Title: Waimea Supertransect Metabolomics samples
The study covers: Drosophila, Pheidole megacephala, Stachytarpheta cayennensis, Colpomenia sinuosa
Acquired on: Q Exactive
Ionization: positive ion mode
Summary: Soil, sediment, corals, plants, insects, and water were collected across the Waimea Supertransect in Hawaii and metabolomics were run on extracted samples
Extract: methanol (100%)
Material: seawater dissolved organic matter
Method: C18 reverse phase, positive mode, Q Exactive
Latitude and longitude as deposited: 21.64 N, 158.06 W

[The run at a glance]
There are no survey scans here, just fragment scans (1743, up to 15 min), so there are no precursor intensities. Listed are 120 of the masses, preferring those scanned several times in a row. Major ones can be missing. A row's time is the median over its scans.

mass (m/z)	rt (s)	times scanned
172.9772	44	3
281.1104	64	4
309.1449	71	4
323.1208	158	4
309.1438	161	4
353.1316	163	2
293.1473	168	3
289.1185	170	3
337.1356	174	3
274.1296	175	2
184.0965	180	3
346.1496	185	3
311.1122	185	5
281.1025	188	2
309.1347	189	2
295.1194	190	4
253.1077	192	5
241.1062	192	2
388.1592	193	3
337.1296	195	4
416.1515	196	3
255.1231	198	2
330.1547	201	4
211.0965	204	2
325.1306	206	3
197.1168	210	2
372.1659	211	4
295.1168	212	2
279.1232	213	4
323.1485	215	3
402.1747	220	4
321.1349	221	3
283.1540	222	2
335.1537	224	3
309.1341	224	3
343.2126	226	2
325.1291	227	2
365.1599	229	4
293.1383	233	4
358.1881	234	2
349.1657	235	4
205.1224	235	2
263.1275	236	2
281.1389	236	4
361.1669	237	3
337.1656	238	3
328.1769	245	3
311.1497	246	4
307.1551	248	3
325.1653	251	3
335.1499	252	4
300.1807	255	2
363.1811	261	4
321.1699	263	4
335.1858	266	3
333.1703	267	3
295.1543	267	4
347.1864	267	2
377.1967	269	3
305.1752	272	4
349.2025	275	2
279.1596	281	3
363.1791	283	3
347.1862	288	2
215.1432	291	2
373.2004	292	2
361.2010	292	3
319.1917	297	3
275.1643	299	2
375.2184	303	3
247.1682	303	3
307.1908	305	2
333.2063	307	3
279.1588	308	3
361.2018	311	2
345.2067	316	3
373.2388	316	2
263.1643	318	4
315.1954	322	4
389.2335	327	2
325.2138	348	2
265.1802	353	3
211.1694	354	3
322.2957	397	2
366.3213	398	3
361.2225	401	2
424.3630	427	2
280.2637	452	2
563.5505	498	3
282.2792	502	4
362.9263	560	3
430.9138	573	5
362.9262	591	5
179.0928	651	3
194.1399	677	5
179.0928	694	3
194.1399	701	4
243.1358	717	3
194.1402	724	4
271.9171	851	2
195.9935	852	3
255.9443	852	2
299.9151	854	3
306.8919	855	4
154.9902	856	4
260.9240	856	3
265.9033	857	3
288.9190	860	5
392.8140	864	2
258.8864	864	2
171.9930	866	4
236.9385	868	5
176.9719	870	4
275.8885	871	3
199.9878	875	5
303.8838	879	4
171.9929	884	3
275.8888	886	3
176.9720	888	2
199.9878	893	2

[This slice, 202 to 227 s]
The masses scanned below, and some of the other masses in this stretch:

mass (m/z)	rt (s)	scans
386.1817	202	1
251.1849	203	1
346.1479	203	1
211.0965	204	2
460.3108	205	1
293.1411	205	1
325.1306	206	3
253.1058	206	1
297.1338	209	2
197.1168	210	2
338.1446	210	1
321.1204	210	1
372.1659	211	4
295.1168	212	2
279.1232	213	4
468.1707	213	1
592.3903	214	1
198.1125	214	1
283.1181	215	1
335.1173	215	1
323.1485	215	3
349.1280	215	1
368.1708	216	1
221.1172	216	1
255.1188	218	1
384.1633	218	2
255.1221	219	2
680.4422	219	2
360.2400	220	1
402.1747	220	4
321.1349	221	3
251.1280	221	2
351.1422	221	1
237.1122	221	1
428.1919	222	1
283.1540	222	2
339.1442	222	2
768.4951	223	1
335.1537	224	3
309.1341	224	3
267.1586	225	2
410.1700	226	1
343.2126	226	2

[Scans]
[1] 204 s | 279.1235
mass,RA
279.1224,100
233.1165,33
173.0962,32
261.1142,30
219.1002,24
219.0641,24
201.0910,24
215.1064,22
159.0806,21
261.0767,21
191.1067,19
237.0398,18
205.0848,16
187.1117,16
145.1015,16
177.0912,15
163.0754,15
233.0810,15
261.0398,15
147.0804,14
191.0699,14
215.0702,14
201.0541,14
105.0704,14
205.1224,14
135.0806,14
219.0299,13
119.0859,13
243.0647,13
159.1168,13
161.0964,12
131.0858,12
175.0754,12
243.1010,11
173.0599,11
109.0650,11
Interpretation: Ion formula C15H19O5+; adduct and structure open.
Fragment ions:
m/z 105.0704 C8H9+
m/z 109.0650 C7H9O+
m/z 119.0859 C9H11+
m/z 131.0858 C10H11+
m/z 135.0806 C9H11O+
m/z 145.1015 C11H13+
m/z 147.0804 C10H11O+
m/z 159.0806 C11H11O+
m/z 159.1168 C12H15+
m/z 161.0964 C11H13O+
m/z 163.0754 C10H11O2+
m/z 173.0599 C11H9O2+
m/z 173.0962 C12H13O+
m/z 175.0754 C11H11O2+
m/z 177.0912 C11H13O2+
m/z 187.1117 C13H15O+ loss of C2H4O4
m/z 191.0699 C11H11O3+ loss of C4H8O2
m/z 191.1067 C12H15O2+ loss of C3H4O3
m/z 201.0541 C12H9O3+
m/z 201.0910 C13H13O2+ loss of C2H6O3
m/z 205.1224 C13H17O2+ loss of C2H2O3
m/z 215.0702 C13H11O3+
m/z 215.1064 C14H15O2+ loss of CH2O2 + H2O
m/z 233.0810 C13H13O4+ loss of C2H6O
m/z 243.1010 C15H15O3+ loss of 2 H2O
m/z 261.1142 C15H17O4+ loss of H2O
m/z 279.1224 C15H19O5+ (precursor)

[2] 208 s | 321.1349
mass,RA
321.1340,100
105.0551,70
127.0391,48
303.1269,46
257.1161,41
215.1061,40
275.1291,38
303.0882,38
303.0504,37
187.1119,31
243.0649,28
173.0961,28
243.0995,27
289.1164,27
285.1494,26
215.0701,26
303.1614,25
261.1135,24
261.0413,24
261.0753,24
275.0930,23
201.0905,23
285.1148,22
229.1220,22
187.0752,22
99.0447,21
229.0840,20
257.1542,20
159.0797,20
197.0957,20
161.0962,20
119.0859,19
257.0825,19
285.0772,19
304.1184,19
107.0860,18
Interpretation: Tentative composition C17H21O6+.
Fragment ions:
m/z 99.0447 C5H7O2+
m/z 105.0551 C4H9O3+
m/z 107.0860 C8H11+
m/z 119.0859 C9H11+
m/z 127.0391 C6H7O3+
m/z 161.0962 C11H13O+
m/z 173.0961 C12H13O+
m/z 187.0752 C12H11O2+
m/z 187.1119 C13H15O+
m/z 197.0957 C14H13O+
m/z 201.0905 C13H13O2+
m/z 215.0701 C13H11O3+
m/z 215.1061 C14H15O2+
m/z 229.1220 C15H17O2+ loss of C2H4O4
m/z 243.0649 C14H11O4+
m/z 257.0825 C15H13O4+
m/z 261.0753 C14H13O5+ loss of C3H8O
m/z 261.1135 C15H17O4+ loss of C2H4O2
m/z 275.0930 C15H15O5+ loss of C2H6O
m/z 275.1291 C16H19O4+ loss of CH2O2
m/z 285.1148 C17H17O4+ loss of 2 H2O
m/z 321.1340 C17H21O6+ (precursor)

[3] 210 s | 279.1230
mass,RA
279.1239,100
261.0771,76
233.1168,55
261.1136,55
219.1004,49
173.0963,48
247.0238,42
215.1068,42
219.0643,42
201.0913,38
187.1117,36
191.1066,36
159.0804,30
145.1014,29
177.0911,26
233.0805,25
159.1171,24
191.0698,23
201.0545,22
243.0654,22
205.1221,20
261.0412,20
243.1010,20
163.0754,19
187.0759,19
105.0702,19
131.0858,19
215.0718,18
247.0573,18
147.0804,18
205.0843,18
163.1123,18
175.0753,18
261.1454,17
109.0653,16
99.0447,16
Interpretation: Ion formula C15H19O5+; adduct and structure open.
Fragment ions:
m/z 99.0447 C5H7O2+
m/z 105.0702 C8H9+
m/z 109.0653 C7H9O+
m/z 131.0858 C10H11+
m/z 145.1014 C11H13+
m/z 147.0804 C10H11O+
m/z 159.0804 C11H11O+
m/z 159.1171 C12H15+
m/z 163.0754 C10H11O2+
m/z 163.1123 C11H15O+
m/z 173.0963 C12H13O+
m/z 175.0753 C11H11O2+
m/z 177.0911 C11H13O2+
m/z 187.0759 C12H11O2+ loss of C3H8O3
m/z 187.1117 C13H15O+ loss of C2H4O4
m/z 191.0698 C11H11O3+ loss of C4H8O2
m/z 191.1066 C12H15O2+ loss of C3H4O3
m/z 201.0545 C12H9O3+
m/z 201.0913 C13H13O2+ loss of C2H6O3
m/z 205.1221 C13H17O2+ loss of C2H2O3
m/z 215.0718 C13H11O3+
m/z 215.1068 C14H15O2+ loss of CH2O2 + H2O
m/z 233.0805 C13H13O4+ loss of C2H6O
m/z 233.1168 C14H17O3+ loss of CH2O2
m/z 243.1010 C15H15O3+ loss of 2 H2O
m/z 261.1136 C15H17O4+ loss of H2O
m/z 279.1239 C15H19O5+ (precursor)

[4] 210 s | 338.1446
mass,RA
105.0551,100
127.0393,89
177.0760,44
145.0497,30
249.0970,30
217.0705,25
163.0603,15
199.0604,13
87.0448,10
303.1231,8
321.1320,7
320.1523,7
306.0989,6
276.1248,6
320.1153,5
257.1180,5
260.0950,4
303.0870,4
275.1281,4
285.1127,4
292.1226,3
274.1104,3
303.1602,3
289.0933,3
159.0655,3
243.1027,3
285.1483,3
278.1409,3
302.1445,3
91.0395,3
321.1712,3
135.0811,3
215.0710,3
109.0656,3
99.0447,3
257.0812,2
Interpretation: C13H24NO9+; most likely C13H20O9 as [M+NH4]+. No structure assigned.
Fragment ions:
m/z 87.0448 C4H7O2+
m/z 105.0551 C4H9O3+
m/z 127.0393 C6H7O3+
m/z 145.0497 C6H9O4+
m/z 163.0603 C6H11O5+
m/z 177.0760 C7H13O5+
m/z 217.0705 C9H13O6+
m/z 249.0970 C10H17O7+ loss of C3H7NO2
Structure candidates for C13H20O9 [M+NH4]+, most likely first:
COC(=O)C(C)OC(=O)C(C)OC(=O)C(C)OC(=O)C(C)O (in silico) 0.06
COC(C)C(=O)OC(C)C(=O)OC(C)C(=O)OC(C)C(=O)O 0.04
CC(O)CC(=O)OC(C)C(=O)OC(C)C(=O)OC(C)C(=O)O 0.03
other 0.87

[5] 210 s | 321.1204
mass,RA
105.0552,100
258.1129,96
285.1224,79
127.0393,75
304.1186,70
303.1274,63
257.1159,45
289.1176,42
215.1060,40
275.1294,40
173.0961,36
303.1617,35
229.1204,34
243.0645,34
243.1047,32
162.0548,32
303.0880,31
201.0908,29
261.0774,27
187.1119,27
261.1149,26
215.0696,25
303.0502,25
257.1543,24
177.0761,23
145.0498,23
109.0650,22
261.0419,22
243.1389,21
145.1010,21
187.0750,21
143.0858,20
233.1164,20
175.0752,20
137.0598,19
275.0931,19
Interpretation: Fragments with one fitting formula: 143.0858 C11H11+, 105.0552 C4H9O3+. No formula scored well. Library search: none.

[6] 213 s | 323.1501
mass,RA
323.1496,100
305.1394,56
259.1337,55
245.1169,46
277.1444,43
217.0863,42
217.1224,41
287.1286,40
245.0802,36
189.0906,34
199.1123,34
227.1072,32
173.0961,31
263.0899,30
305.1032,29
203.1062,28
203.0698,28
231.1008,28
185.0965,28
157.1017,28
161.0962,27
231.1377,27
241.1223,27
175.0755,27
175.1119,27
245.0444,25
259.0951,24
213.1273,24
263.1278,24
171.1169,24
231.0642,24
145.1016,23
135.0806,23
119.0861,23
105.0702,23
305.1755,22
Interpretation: C17H23O6+; most likely C17H22O6 as [M+H]+. No structure assigned.
Fragment ions:
m/z 105.0702 C8H9+
m/z 119.0861 C9H11+
m/z 135.0806 C9H11O+
m/z 145.1016 C11H13+
m/z 157.1017 C12H13+
m/z 161.0962 C11H13O+
m/z 171.1169 C13H15+
m/z 173.0961 C12H13O+
m/z 175.0755 C11H11O2+
m/z 175.1119 C12H15O+
m/z 185.0965 C13H13O+
m/z 189.0906 C12H13O2+
m/z 199.1123 C14H15O+
m/z 203.0698 C12H11O3+
m/z 203.1062 C13H15O2+
m/z 213.1273 C15H17O+
m/z 217.0863 C13H13O3+
m/z 217.1224 C14H17O2+
m/z 227.1072 C15H15O2+
m/z 231.1377 C15H19O2+ loss of C2H4O4
m/z 241.1223 C16H17O2+
m/z 245.0802 C14H13O4+
m/z 245.1169 C15H17O3+ loss of C2H6O3
m/z 259.1337 C16H19O3+ loss of CH2O2 + H2O
m/z 263.1278 C15H19O4+ loss of C2H4O2
m/z 277.1444 C16H21O4+ loss of CH2O2
m/z 287.1286 C17H19O4+ loss of 2 H2O
m/z 305.1394 C17H21O5+ loss of H2O
m/z 323.1496 C17H23O6+ (precursor)

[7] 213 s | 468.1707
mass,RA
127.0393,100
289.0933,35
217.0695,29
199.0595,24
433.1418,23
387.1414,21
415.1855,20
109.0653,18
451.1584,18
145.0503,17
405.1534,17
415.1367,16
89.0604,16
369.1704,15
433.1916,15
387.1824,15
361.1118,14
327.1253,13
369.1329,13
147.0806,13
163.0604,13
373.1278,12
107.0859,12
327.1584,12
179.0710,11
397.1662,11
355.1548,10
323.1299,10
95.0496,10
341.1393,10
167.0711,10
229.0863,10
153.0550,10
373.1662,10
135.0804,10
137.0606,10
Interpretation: Tentative composition C18H30NO13+.

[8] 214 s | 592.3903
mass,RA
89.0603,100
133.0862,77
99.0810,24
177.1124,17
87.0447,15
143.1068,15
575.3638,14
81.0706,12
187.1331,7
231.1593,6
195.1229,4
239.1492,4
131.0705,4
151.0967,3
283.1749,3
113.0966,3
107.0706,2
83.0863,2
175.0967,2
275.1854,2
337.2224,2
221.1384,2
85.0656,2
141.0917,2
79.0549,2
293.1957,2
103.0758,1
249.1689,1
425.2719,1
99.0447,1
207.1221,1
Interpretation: C26H58NO13+; most likely C26H54O13 as [M+NH4]+. No structure assigned. Class: Organooxygen compounds.
Fragment ions:
m/z 81.0706 C6H9+
m/z 87.0447 C4H7O2+
m/z 89.0603 C4H9O2+
m/z 99.0810 C6H11O+
m/z 133.0862 C6H13O3+
m/z 143.1068 C8H15O2+
m/z 177.1124 C8H17O4+
m/z 187.1331 C10H19O3+
m/z 195.1229 C8H19O5+
m/z 231.1593 C12H23O4+
m/z 575.3638 C26H55O13+ loss of NH3

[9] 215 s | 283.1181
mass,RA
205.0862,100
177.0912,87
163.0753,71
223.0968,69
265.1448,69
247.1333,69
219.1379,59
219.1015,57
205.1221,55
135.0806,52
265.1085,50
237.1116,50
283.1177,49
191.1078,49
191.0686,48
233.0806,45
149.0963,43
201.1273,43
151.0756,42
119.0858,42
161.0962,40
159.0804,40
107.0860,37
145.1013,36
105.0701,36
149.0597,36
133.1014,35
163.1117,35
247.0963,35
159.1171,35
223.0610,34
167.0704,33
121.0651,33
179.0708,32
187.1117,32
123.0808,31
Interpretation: [M+H]+ of C14H18O6; a weak lead is CC1CCC2C(=O)C(=O)OC3OC4(C)CCC1C32OO4 or something close to it.
Fragment ions:
m/z 105.0701 C8H9+
m/z 107.0860 C8H11+
m/z 119.0858 C9H11+
m/z 121.0651 C8H9O+
m/z 123.0808 C8H11O+
m/z 133.1014 C10H13+
m/z 135.0806 C9H11O+
m/z 145.1013 C11H13+
m/z 149.0597 C9H9O2+
m/z 149.0963 C10H13O+
m/z 151.0756 C9H11O2+
m/z 159.0804 C11H11O+
m/z 159.1171 C12H15+
m/z 161.0962 C11H13O+
m/z 163.0753 C10H11O2+
m/z 163.1117 C11H15O+
m/z 167.0704 C9H11O3+
m/z 177.0912 C11H13O2+
m/z 179.0708 C10H11O3+
m/z 187.1117 C13H15O+ loss of CH4O5
m/z 191.1078 C12H15O2+ loss of C2H4O4
m/z 205.0862 C12H13O3+ loss of C2H6O3
m/z 205.1221 C13H17O2+ loss of CH2O4
m/z 219.1015 C13H15O3+ loss of CH2O2 + H2O
m/z 223.0610 C11H11O5+ loss of C3H8O
m/z 223.0968 C12H15O4+ loss of C2H4O2
m/z 233.0806 C13H13O4+
m/z 237.1116 C13H17O4+ loss of CH2O2
m/z 247.0963 C14H15O4+ loss of 2 H2O
m/z 265.1085 C14H17O5+ loss of H2O
m/z 283.1177 C14H19O6+ (precursor)
Structure candidates for C14H18O6 [M+H]+, most likely first:
CC1CCC2C(=O)C(=O)OC3OC4(C)CCC1C32OO4 0.21
other 0.79

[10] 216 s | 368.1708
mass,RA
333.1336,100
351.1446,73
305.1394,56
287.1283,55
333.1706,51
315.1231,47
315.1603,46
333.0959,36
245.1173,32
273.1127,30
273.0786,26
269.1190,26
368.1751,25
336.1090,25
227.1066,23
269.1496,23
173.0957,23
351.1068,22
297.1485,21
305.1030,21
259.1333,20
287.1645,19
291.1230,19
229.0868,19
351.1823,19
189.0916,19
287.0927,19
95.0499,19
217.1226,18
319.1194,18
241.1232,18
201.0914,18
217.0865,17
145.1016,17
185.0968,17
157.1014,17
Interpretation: Tentative composition C18H26NO7+. Another ion of the same compound would help confirm this.
Fragment ions:
m/z 95.0499 C6H7O+
m/z 145.1016 C11H13+
m/z 157.1014 C12H13+
m/z 173.0957 C12H13O+
m/z 185.0968 C13H13O+
m/z 189.0916 C12H13O2+
m/z 201.0914 C13H13O2+
m/z 217.0865 C13H13O3+
m/z 217.1226 C14H17O2+
m/z 227.1066 C15H15O2+
m/z 241.1232 C16H17O2+
m/z 245.1173 C15H17O3+
m/z 259.1333 C16H19O3+
m/z 269.1190 C17H17O3+
m/z 273.0786 C15H13O5+
m/z 273.1127 C16H17O4+
m/z 287.0927 C16H15O5+
m/z 287.1283 C17H19O4+
m/z 291.1230 C16H19O5+ loss of C2H7NO2
m/z 305.1030 C16H17O6+
m/z 305.1394 C17H21O5+ loss of CH5NO2
m/z 315.1231 C18H19O5+ loss of 2 H2O + NH3
m/z 319.1194 C17H19O6+
m/z 333.1336 C18H21O6+ loss of H2O + NH3
m/z 351.1446 C18H23O7+ loss of NH3
m/z 368.1751 C18H26NO7+ (precursor)

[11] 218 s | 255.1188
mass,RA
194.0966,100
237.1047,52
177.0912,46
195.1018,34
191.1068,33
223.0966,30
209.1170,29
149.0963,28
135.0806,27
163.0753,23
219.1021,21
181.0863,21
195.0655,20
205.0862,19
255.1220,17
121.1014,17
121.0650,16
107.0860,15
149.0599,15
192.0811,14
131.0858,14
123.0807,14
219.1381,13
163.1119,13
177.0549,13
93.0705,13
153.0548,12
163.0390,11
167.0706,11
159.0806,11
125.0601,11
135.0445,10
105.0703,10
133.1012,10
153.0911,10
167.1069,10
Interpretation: Fragments with one fitting formula: 131.0858 C10H11+, 105.0703 C8H9+. No formula scored well. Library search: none.

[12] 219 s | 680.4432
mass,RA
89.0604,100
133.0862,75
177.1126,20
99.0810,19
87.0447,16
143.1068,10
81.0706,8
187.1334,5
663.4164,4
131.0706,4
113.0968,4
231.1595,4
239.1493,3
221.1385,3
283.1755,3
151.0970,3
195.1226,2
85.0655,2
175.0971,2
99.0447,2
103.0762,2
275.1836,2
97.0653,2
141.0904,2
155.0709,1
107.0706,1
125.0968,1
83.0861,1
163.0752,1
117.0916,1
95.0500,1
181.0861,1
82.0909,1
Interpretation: C30H66NO15+; most likely C30H62O15 as [M+NH4]+. No structure assigned. Class: Organooxygen compounds.
Fragment ions:
m/z 81.0706 C6H9+
m/z 87.0447 C4H7O2+
m/z 89.0604 C4H9O2+
m/z 99.0810 C6H11O+
m/z 131.0706 C6H11O3+
m/z 133.0862 C6H13O3+
m/z 143.1068 C8H15O2+
m/z 177.1126 C8H17O4+
m/z 187.1334 C10H19O3+
m/z 663.4164 C30H63O15+ loss of NH3
Structure candidates for C30H62O15 [M+NH4]+, most likely first:
CCC(COCCOCCOCCOCCO)(COCCOCCOCCOCCO)COCCOCCOCCOCCO (in silico) 0.10
OCCOCCOCCOCCOCCOCCOCCCCOCCOCCOCCOCCOCCOCCOCCO 0.04
other 0.86

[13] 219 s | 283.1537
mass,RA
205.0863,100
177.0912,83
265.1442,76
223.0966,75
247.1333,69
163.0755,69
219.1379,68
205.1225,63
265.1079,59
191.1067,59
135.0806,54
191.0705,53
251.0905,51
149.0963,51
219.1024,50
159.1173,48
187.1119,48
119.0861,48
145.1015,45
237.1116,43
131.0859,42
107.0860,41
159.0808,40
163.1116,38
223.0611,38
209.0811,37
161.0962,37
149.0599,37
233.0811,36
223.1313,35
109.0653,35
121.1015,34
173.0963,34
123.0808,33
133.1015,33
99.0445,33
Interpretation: C15H23O5+; most likely C15H22O5 as [M+H]+. No structure assigned.
Fragment ions:
m/z 99.0445 C5H7O2+
m/z 107.0860 C8H11+
m/z 109.0653 C7H9O+
m/z 119.0861 C9H11+
m/z 121.1015 C9H13+
m/z 123.0808 C8H11O+
m/z 131.0859 C10H11+
m/z 133.1015 C10H13+
m/z 135.0806 C9H11O+
m/z 145.1015 C11H13+
m/z 149.0599 C9H9O2+
m/z 149.0963 C10H13O+
m/z 159.1173 C12H15+
m/z 161.0962 C11H13O+
m/z 163.0755 C10H11O2+
m/z 163.1116 C11H15O+
m/z 173.0963 C12H13O+
m/z 177.0912 C11H13O2+
m/z 187.1119 C13H15O+
m/z 191.1067 C12H15O2+ loss of C3H8O3
m/z 205.0863 C12H13O3+
m/z 205.1225 C13H17O2+ loss of C2H6O3
m/z 209.0811 C11H13O4+ loss of C4H10O
m/z 219.1024 C13H15O3+
m/z 219.1379 C14H19O2+ loss of CH2O2 + H2O
m/z 223.0966 C12H15O4+ loss of C3H8O
m/z 237.1116 C13H17O4+ loss of C2H6O
m/z 247.1333 C15H19O3+ loss of 2 H2O
m/z 265.1442 C15H21O4+ loss of H2O

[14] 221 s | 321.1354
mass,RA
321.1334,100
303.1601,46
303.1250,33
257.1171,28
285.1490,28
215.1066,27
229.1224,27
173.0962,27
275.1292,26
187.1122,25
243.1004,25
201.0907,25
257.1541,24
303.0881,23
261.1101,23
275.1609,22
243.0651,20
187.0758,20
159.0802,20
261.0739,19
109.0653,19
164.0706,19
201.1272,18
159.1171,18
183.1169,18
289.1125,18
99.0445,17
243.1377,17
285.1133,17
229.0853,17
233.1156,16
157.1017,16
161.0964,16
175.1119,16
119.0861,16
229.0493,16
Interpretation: C17H21O6+; most likely C17H20O6 as [M+H]+. No structure assigned.
Fragment ions:
m/z 99.0445 C5H7O2+
m/z 109.0653 C7H9O+
m/z 119.0861 C9H11+
m/z 157.1017 C12H13+
m/z 159.0802 C11H11O+
m/z 159.1171 C12H15+
m/z 161.0964 C11H13O+
m/z 173.0962 C12H13O+
m/z 175.1119 C12H15O+
m/z 183.1169 C14H15+
m/z 187.0758 C12H11O2+
m/z 187.1122 C13H15O+
m/z 201.0907 C13H13O2+
m/z 201.1272 C14H17O+
m/z 215.1066 C14H15O2+
m/z 229.0853 C14H13O3+ loss of C3H8O3
m/z 229.1224 C15H17O2+ loss of C2H4O4
m/z 243.0651 C14H11O4+
m/z 243.1377 C16H19O2+ loss of CH2O4
m/z 257.1171 C16H17O3+ loss of CH2O2 + H2O
m/z 275.1292 C16H19O4+ loss of CH2O2
m/z 285.1133 C17H17O4+ loss of 2 H2O
m/z 303.1250 C17H19O5+ loss of H2O
m/z 321.1334 C17H21O6+ (precursor)

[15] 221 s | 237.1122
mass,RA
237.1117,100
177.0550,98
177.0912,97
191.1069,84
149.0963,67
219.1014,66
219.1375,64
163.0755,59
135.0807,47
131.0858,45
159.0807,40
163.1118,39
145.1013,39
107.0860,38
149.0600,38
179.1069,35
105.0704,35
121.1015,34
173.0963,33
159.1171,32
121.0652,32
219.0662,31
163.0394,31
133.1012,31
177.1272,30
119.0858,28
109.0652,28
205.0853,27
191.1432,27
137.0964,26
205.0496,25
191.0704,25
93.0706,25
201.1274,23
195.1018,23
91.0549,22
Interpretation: Ion formula C13H17O4+; adduct and structure open.
Fragment ions:
m/z 91.0549 C7H7+
m/z 93.0706 C7H9+
m/z 105.0704 C8H9+
m/z 107.0860 C8H11+
m/z 109.0652 C7H9O+
m/z 119.0858 C9H11+
m/z 121.0652 C8H9O+
m/z 121.1015 C9H13+
m/z 131.0858 C10H11+
m/z 133.1012 C10H13+
m/z 135.0807 C9H11O+
m/z 137.0964 C9H13O+
m/z 145.1013 C11H13+ loss of C2H4O4
m/z 149.0600 C9H9O2+ loss of C4H8O2
m/z 149.0963 C10H13O+ loss of C3H4O3
m/z 159.0807 C11H11O+ loss of C2H6O3
m/z 159.1171 C12H15+ loss of CH2O4
m/z 163.0394 C9H7O3+ loss of C4H10O
m/z 163.0755 C10H11O2+ loss of C3H6O2
m/z 163.1118 C11H15O+ loss of C2H2O3
m/z 173.0963 C12H13O+ loss of CH2O2 + H2O
m/z 177.0550 C10H9O3+ loss of C3H8O
m/z 177.0912 C11H13O2+ loss of C2H4O2
m/z 179.1069 C11H15O2+ loss of C2H2O2
m/z 191.0704 C11H11O3+ loss of C2H6O
m/z 191.1069 C12H15O2+ loss of CH2O2
m/z 195.1018 C11H15O3+ loss of C2H2O
m/z 219.1014 C13H15O3+ loss of H2O
m/z 237.1117 C13H17O4+ (precursor)

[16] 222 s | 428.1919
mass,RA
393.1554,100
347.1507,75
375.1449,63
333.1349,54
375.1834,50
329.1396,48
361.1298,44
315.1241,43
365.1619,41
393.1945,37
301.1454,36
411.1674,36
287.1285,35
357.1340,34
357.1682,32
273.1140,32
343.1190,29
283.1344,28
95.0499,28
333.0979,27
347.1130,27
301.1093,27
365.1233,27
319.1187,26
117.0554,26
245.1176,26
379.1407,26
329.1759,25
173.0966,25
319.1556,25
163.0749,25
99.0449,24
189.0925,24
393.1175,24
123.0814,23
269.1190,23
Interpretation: C20H30NO9+; most likely C20H26O9 as [M+NH4]+. No structure assigned.
Fragment ions:
m/z 95.0499 C6H7O+
m/z 99.0449 C5H7O2+
m/z 117.0554 C5H9O3+
m/z 123.0814 C8H11O+
m/z 163.0749 C10H11O2+
m/z 173.0966 C12H13O+
m/z 189.0925 C12H13O2+
m/z 245.1176 C15H17O3+
m/z 269.1190 C17H17O3+
m/z 283.1344 C18H19O3+
m/z 287.1285 C17H19O4+
m/z 301.1093 C17H17O5+
m/z 301.1454 C18H21O4+
m/z 315.1241 C18H19O5+
m/z 319.1187 C17H19O6+
m/z 319.1556 C18H23O5+
m/z 329.1396 C19H21O5+
m/z 333.0979 C17H17O7+
m/z 333.1349 C18H21O6+
m/z 343.1190 C19H19O6+
m/z 347.1130 C18H19O7+
m/z 347.1507 C19H23O6+
m/z 357.1340 C20H21O6+
m/z 361.1298 C19H21O7+
m/z 365.1233 C18H21O8+
m/z 365.1619 C19H25O7+ loss of CH5NO2
m/z 375.1449 C20H23O7+ loss of 2 H2O + NH3
m/z 379.1407 C19H23O8+
m/z 393.1554 C20H25O8+ loss of H2O + NH3
m/z 411.1674 C20H27O9+ loss of NH3

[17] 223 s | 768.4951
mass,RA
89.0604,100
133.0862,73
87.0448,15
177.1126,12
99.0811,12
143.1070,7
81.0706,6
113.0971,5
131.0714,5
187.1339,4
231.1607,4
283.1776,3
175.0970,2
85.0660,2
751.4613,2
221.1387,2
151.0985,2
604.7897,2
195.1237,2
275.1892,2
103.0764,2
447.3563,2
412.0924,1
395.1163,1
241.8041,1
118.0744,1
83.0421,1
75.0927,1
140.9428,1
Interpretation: C34H74NO17+; most likely C34H70O17 as [M+NH4]+. No structure assigned. Class: Organooxygen compounds.
Fragment ions:
m/z 81.0706 C6H9+
m/z 87.0448 C4H7O2+
m/z 89.0604 C4H9O2+
m/z 99.0811 C6H11O+
m/z 113.0971 C7H13O+
m/z 131.0714 C6H11O3+
m/z 133.0862 C6H13O3+
m/z 143.1070 C8H15O2+
m/z 177.1126 C8H17O4+
m/z 187.1339 C10H19O3+
m/z 231.1607 C12H23O4+
Structure candidates for C34H70O17 [M+NH4]+, most likely first:
CCC(CO)(COCCOCCOCCOCCOCCOCCOCCO)COCCOCCOCCOCCOCCOCCOCCO (in silico) 0.07
CCC(COCCOCCOCCOCCO)(COCCOCCOCCOCCOCCO)COCCOCCOCCOCCOCCO (in silico) 0.04
other 0.89

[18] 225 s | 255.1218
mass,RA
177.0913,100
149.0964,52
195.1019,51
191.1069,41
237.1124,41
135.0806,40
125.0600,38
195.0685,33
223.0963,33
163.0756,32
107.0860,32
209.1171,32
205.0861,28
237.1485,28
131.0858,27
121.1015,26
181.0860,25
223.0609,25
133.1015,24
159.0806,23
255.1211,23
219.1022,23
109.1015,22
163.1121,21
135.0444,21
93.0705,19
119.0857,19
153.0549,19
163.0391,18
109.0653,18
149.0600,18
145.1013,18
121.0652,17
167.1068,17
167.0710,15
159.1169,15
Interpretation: Ion formula C13H19O5+; adduct and structure open.
Fragment ions:
m/z 93.0705 C7H9+
m/z 107.0860 C8H11+
m/z 109.0653 C7H9O+
m/z 109.1015 C8H13+
m/z 119.0857 C9H11+
m/z 121.0652 C8H9O+
m/z 121.1015 C9H13+
m/z 125.0600 C7H9O2+
m/z 131.0858 C10H11+
m/z 133.1015 C10H13+
m/z 135.0444 C8H7O2+
m/z 135.0806 C9H11O+
m/z 145.1013 C11H13+
m/z 149.0600 C9H9O2+
m/z 149.0964 C10H13O+
m/z 153.0549 C8H9O3+
m/z 159.0806 C11H11O+
m/z 159.1169 C12H15+ loss of CH4O5
m/z 163.0756 C10H11O2+ loss of C3H8O3
m/z 163.1121 C11H15O+ loss of C2H4O4
m/z 167.0710 C9H11O3+ loss of C4H8O2
m/z 167.1068 C10H15O2+ loss of C3H4O3
m/z 177.0913 C11H13O2+ loss of C2H6O3
m/z 181.0860 C10H13O3+ loss of C3H6O2
m/z 191.1069 C12H15O2+ loss of CH2O2 + H2O
m/z 195.1019 C11H15O3+ loss of C2H4O2
m/z 205.0861 C12H13O3+
m/z 209.1171 C12H17O3+ loss of CH2O2
m/z 219.1022 C13H15O3+ loss of 2 H2O
m/z 223.0963 C12H15O4+ loss of CH4O
m/z 237.1124 C13H17O4+ loss of H2O
m/z 255.1211 C13H19O5+ (precursor)

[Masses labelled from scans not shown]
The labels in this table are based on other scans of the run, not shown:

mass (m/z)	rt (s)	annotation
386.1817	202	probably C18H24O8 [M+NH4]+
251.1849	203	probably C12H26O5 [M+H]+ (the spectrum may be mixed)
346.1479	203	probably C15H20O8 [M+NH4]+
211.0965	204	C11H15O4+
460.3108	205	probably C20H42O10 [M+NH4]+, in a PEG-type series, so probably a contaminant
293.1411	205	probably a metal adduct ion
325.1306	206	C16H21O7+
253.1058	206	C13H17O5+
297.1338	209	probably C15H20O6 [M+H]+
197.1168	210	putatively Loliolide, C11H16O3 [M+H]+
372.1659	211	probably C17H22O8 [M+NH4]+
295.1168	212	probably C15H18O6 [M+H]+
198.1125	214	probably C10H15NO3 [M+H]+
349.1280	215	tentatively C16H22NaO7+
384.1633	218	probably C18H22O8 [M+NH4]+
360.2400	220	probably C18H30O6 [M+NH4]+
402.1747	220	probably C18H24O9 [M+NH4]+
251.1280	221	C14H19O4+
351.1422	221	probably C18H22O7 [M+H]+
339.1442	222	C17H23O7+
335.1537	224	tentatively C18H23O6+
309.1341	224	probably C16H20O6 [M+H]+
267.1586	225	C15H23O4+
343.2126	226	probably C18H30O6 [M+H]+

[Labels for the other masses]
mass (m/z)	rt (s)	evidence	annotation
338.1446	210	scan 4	probably C13H20O9 [M+NH4]+
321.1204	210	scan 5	unknown
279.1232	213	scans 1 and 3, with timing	probably [M+H-H2O]+ of the molecule that gives 297.1338 (C15H20O6)
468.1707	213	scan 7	tentatively C18H30NO13+
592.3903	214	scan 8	probably C26H54O13 [M+NH4]+, in a PEG-type series, so probably a contaminant
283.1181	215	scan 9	tentatively CC1CCC2C(=O)C(=O)OC3OC4(C)CCC1C32OO4 or an isomer, C14H18O6 [M+H]+
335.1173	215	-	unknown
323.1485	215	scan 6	probably C17H22O6 [M+H]+
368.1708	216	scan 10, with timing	probably [M+NH4]+ of the molecule that gives 351.1422 (C18H22O7)
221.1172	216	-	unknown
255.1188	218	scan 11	unknown
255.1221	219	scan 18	C13H19O5+
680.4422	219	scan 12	probably C30H62O15 [M+NH4]+, in a PEG-type series, so probably a contaminant
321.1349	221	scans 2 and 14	probably C17H20O6 [M+H]+
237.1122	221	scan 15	C13H17O4+
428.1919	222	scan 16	probably C20H26O9 [M+NH4]+
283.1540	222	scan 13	probably C15H22O5 [M+H]+
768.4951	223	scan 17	probably C34H70O17 [M+NH4]+
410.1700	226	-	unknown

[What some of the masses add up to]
- At 209 s, 2 masses probably come from one molecule, C15H20O6: 297.1338 [M+H]+ and 279.1232 [M+H-H2O]+.
- At 221 s, 2 masses probably come from one molecule, C18H22O7: 351.1422 [M+H]+ and 368.1708 [M+NH4]+.